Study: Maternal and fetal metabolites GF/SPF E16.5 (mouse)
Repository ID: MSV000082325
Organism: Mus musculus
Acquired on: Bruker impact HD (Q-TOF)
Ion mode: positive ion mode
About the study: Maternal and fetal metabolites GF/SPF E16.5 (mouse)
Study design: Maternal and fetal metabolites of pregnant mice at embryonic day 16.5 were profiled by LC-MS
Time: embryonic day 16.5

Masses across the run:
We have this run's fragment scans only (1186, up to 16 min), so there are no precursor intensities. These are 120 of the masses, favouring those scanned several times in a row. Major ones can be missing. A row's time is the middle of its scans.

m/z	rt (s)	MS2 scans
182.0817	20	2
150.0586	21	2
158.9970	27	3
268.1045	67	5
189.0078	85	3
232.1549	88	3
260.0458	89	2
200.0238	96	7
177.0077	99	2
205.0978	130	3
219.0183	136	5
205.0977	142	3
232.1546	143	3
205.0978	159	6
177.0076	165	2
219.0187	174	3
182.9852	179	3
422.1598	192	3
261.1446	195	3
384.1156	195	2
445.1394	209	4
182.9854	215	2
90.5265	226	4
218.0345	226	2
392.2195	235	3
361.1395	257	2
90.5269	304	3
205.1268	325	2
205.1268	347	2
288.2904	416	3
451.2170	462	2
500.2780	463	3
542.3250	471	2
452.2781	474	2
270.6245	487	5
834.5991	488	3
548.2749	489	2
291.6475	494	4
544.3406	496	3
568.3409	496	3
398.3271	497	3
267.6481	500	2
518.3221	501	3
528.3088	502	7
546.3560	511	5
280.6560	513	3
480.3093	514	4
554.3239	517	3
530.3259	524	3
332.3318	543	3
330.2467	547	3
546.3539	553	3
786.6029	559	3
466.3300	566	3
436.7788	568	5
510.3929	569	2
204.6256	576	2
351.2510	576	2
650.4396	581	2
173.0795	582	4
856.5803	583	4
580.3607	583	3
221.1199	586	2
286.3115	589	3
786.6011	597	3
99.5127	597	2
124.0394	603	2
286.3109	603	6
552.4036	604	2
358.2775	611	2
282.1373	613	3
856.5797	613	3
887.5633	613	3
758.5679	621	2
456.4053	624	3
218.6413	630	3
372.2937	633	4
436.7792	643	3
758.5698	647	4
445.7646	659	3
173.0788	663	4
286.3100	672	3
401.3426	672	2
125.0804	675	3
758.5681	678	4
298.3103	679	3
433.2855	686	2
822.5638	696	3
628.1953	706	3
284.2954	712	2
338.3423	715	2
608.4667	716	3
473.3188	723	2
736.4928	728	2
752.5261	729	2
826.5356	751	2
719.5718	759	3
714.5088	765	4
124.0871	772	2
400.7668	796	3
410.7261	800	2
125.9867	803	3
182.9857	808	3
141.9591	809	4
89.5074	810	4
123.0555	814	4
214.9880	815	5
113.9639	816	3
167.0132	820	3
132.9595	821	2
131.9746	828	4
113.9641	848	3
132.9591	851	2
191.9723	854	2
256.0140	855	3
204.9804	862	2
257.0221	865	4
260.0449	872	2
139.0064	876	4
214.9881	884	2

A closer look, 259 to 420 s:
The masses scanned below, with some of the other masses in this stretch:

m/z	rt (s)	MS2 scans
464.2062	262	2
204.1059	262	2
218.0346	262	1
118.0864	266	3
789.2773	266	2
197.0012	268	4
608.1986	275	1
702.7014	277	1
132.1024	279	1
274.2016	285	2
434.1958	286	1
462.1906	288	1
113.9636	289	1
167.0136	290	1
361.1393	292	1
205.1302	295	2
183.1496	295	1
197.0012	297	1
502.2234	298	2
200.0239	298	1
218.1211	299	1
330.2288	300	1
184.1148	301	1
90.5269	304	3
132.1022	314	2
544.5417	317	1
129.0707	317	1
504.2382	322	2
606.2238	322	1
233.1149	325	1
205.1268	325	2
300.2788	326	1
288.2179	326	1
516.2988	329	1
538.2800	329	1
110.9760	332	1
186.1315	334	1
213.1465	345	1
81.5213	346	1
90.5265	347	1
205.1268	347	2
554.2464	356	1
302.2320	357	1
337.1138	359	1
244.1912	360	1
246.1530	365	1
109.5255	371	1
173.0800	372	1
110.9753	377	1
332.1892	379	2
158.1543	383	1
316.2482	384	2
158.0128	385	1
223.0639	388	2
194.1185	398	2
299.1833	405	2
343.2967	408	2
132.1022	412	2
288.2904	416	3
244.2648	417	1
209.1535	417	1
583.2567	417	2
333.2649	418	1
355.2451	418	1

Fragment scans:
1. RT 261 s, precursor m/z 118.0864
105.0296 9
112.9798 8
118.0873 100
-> Tentative composition C5H12NO2+. A better scan would help confirm this.

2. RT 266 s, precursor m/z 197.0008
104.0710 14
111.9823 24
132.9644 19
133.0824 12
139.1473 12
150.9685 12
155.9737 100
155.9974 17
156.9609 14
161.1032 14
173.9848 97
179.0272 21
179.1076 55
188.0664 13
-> Reads as inorganic or metal-containing ion. A better scan would help confirm this.

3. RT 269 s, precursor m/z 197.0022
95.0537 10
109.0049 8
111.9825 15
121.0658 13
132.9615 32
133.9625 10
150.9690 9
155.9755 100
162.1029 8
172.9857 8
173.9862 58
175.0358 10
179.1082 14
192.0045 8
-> Reads as inorganic or metal-containing ion.

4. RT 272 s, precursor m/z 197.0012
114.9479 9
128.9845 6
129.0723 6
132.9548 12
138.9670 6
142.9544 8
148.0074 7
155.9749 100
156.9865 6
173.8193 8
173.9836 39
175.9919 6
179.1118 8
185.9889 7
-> Reads as inorganic or metal-containing ion.

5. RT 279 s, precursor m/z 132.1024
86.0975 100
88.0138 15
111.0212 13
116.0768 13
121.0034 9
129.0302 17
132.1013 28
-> C6H14NO2+; most likely C6H13NO2 as [M+H]+. No structure assigned. Class: Carboxylic acids and derivatives.
Peak assignments:
m/z 132.1013 C6H14NO2+ precursor
m/z 86.0975 C5H12N+
Possible structures for C6H13NO2 [M+H]+ (probability):
Leucine, CC(C)CC(N)C(=O)O 0.15
Isoleucine, CCC(C)C(N)C(=O)O 0.04
other 0.81

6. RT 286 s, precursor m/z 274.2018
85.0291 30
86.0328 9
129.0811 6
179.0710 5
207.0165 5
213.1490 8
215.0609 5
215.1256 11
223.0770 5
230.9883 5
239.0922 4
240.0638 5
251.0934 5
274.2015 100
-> Tentative composition C14H28NO4+.

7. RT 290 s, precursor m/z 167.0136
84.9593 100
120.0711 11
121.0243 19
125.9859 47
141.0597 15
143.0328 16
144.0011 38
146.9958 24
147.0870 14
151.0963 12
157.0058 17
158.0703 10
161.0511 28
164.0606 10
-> Reads as inorganic or metal-containing ion. A better scan would help confirm this.

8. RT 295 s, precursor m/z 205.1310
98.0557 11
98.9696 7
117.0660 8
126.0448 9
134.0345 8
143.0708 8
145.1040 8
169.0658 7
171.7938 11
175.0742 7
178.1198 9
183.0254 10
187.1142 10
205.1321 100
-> Tentative composition C10H18N2NaO+. Another ion of the same compound would help confirm this.

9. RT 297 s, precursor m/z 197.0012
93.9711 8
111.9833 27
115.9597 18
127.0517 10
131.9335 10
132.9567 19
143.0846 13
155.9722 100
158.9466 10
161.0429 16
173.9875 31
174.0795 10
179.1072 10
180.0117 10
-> Reads as inorganic or metal-containing ion.

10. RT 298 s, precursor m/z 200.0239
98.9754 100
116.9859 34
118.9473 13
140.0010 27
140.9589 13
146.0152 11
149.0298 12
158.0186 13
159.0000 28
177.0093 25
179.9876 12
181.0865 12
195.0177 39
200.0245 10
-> Likely calcium adduct ion: CaC6H10NO4+.

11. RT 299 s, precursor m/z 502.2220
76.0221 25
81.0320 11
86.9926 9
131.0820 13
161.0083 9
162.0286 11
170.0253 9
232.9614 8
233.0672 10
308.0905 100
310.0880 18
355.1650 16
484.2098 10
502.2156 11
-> Formula: undetermined. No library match.

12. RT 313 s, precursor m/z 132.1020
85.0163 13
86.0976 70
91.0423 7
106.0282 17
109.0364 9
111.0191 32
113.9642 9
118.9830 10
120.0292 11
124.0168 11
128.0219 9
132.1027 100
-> C6H14NO2+; most likely C6H13NO2 as [M+H]+. No structure assigned.

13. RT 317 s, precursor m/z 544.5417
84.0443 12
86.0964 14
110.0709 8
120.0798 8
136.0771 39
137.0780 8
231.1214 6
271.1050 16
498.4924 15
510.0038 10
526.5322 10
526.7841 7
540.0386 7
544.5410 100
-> Neutral losses: H2O to 526.5322. Formula: undetermined. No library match.

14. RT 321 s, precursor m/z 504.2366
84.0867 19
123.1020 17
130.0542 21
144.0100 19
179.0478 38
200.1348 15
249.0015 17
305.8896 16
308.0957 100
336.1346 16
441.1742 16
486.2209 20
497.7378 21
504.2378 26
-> Formula: undetermined. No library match.

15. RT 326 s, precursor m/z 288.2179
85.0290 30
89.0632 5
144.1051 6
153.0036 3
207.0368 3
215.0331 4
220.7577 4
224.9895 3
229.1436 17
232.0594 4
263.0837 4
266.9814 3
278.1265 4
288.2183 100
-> The ion is C15H30NO4+.

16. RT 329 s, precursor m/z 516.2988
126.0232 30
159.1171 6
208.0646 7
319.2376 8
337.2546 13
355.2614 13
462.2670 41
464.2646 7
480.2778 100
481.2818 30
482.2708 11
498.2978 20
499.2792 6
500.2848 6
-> Tentatively taurohyocholic acid, CC(CCC(=O)NCCS(=O)(=O)O)C1CCC2C3C(O)C(O)C4CC(O)CCC4(C)C3CCC12C (C26H45NO7S, [M+H]+). Class: Steroids and steroid derivatives.
Peak assignments:
m/z 482.2708 C26H42O6S+•
m/z 480.2778 C26H42NO5S+
m/z 462.2670 C26H40NO4S+
m/z 337.2546 C24H33O+
m/z 208.0646 C7H14NO4S+
m/z 159.1171 C12H15+
m/z 126.0232 C2H8NO3S+
Possible structures for C26H45NO7S [M+H]+ (probability):
taurohyocholic acid, CC(CCC(=O)NCCS(=O)(=O)O)C1CCC2C3C(O)C(O)C4CC(O)CCC4(C)C3CCC12C 0.54
CC(CCC(=O)NCCS(=O)(=O)O)C1CCC2C3CC(O)C4CC(O)CCC4(C)C3CC(O)C12C 0.07
CC(CCC(=O)NCCS(=O)(=O)O)C1CCC2C3(O)CCC4CC(O)CCC4(C)C3CC(O)C12C 0.05
other 0.34

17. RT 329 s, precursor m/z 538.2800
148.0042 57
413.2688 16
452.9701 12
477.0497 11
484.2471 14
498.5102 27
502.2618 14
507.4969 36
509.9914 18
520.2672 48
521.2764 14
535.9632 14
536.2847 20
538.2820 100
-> Appears at about the same time as scan 16, and together they fit one molecule, C26H45NO7S, as [M+H]+ there and [M+Na]+ here. The ion is then C26H45NNaO7S+.

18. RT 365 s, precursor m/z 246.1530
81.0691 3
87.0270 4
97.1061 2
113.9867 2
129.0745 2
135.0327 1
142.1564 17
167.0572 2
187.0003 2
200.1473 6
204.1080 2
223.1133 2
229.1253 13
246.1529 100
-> Tentative composition C12H24NO2S+. A better scan would help confirm this.

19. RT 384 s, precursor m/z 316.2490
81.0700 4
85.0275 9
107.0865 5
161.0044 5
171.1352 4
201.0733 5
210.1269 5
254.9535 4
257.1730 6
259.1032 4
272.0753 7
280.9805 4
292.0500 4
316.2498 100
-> The ion is C17H34NO4+. A better scan would help confirm this.

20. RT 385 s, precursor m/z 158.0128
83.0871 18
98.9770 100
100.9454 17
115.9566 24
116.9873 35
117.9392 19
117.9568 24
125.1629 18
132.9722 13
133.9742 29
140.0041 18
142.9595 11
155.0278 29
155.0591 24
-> Reads as inorganic or metal-containing ion.

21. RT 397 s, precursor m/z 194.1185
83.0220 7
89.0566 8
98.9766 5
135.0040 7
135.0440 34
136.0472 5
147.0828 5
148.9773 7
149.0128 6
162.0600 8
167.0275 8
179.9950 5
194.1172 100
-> Tentative composition C11H16NO2+. A better scan would help confirm this.

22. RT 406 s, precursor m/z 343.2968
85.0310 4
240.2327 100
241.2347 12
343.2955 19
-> Tentative composition C19H39N2O3+. A better scan would help confirm this.
Peak assignments:
m/z 343.2955 C19H39N2O3+ precursor
m/z 240.2327 C15H30NO+

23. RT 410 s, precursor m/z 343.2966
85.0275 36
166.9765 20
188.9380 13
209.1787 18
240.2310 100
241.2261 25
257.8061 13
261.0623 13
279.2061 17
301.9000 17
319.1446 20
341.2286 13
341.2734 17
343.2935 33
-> Tentative composition C19H39N2O3+. A better scan would help confirm this.

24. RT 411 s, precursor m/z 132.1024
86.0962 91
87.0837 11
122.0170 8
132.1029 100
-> C6H14NO2+; most likely C6H13NO2 as [M+H]+. No structure assigned. Class: Carboxylic acids and derivatives.
Peak assignments:
m/z 132.1029 C6H14NO2+ precursor
m/z 86.0962 C5H12N+
Possible structures for C6H13NO2 [M+H]+ (probability):
Isoleucine, CCC(C)C(N)C(=O)O 0.27
Leucine, CC(C)CC(N)C(=O)O 0.04
other 0.69

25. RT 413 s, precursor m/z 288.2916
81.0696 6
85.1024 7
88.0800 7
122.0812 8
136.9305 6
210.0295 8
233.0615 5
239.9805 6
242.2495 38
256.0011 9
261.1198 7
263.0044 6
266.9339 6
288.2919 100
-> Neutral losses: C2H6O to 242.2495. Formula: undetermined. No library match.

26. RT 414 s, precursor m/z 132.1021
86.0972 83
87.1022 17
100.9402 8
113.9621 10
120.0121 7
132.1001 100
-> Neutral losses: CH2O2 to 86.0972. Ranked ion formulas (unconfirmed): C6H14NO2+ 0.22. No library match.

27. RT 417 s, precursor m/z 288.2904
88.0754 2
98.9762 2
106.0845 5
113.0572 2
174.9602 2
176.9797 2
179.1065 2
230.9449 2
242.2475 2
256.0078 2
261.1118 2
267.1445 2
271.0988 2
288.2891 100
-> Tentative composition C17H38NO2+.

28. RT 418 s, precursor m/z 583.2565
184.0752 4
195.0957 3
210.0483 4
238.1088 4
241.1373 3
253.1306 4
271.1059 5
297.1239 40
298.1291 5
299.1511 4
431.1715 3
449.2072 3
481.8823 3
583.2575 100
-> C33H35N4O6+; most likely C33H34N4O6 as [M+H]+. No structure assigned.
Peak assignments:
m/z 583.2575 C33H35N4O6+ precursor
m/z 449.2072 C26H29N2O5+
m/z 431.1715 C24H23N4O4+
m/z 299.1511 C16H19N4O2+
m/z 297.1239 C17H17N2O3+
m/z 271.1059 C12H17NO6+•
m/z 253.1306 C11H17N4O3+
m/z 238.1088 C12H16NO4+

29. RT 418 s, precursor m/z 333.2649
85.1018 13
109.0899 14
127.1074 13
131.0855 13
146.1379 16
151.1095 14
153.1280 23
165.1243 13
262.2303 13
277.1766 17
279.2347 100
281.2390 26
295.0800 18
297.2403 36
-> Neutral losses: 3 H2O to 279.2347. Formula: undetermined. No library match.

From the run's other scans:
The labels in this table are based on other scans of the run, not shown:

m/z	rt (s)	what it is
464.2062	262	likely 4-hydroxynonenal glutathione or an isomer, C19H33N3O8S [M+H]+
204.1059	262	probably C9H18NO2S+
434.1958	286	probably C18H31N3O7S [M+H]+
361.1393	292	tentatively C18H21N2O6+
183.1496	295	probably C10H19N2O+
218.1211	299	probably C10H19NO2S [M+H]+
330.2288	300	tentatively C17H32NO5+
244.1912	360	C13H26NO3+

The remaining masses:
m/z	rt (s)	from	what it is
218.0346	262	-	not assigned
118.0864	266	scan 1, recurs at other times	tentatively C5H12NO2+ (perhaps background, or a peak's tail)
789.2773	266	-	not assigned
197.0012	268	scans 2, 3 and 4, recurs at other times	probably an inorganic or metal-containing ion (perhaps background, or a peak's tail)
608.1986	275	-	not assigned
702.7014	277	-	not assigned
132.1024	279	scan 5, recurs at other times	probably C6H13NO2 [M+H]+ (perhaps background, or a peak's tail)
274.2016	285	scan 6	tentatively C14H28NO4+
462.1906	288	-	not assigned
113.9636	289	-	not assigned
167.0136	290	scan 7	probably an inorganic or metal-containing ion
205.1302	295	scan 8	tentatively C10H18N2NaO+
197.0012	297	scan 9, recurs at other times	probably an inorganic or metal-containing ion (perhaps background, or a peak's tail)
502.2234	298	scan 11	not assigned
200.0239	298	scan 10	probably a calcium adduct ion
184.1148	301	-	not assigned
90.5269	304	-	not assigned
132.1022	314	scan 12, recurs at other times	probably C6H13NO2 [M+H]+ (perhaps background, or a peak's tail)
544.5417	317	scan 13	not assigned
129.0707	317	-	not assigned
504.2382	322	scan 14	not assigned
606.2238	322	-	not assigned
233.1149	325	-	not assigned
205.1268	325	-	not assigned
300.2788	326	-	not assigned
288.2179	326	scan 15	probably C15H30NO4+
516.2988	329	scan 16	tentatively taurohyocholic acid, C26H45NO7S [M+H]+
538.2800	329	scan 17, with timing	probably [M+Na]+ of the molecule that gives 516.2988 (tentatively taurohyocholic acid)
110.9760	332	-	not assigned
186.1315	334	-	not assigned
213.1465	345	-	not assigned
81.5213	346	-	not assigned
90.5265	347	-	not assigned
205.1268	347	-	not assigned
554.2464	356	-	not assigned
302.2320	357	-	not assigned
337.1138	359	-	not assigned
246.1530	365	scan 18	tentatively C12H24NO2S+
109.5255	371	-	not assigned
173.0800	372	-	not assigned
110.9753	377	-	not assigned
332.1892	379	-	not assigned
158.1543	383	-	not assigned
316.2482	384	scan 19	probably C17H34NO4+
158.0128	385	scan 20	probably an inorganic or metal-containing ion
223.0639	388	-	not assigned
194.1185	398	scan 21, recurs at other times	tentatively C11H16NO2+ (perhaps background, or a peak's tail)
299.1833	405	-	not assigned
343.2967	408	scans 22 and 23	tentatively C19H39N2O3+
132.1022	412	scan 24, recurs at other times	probably C6H13NO2 [M+H]+ (perhaps background, or a peak's tail)
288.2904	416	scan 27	tentatively C17H38NO2+
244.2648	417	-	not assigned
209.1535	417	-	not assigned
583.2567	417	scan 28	probably C33H34N4O6 [M+H]+
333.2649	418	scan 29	not assigned
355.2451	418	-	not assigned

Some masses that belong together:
- At 329 s, 2 masses probably come from one molecule, tentatively taurohyocholic acid (C26H45NO7S): 516.2988 [M+H]+ and 538.2800 [M+Na]+.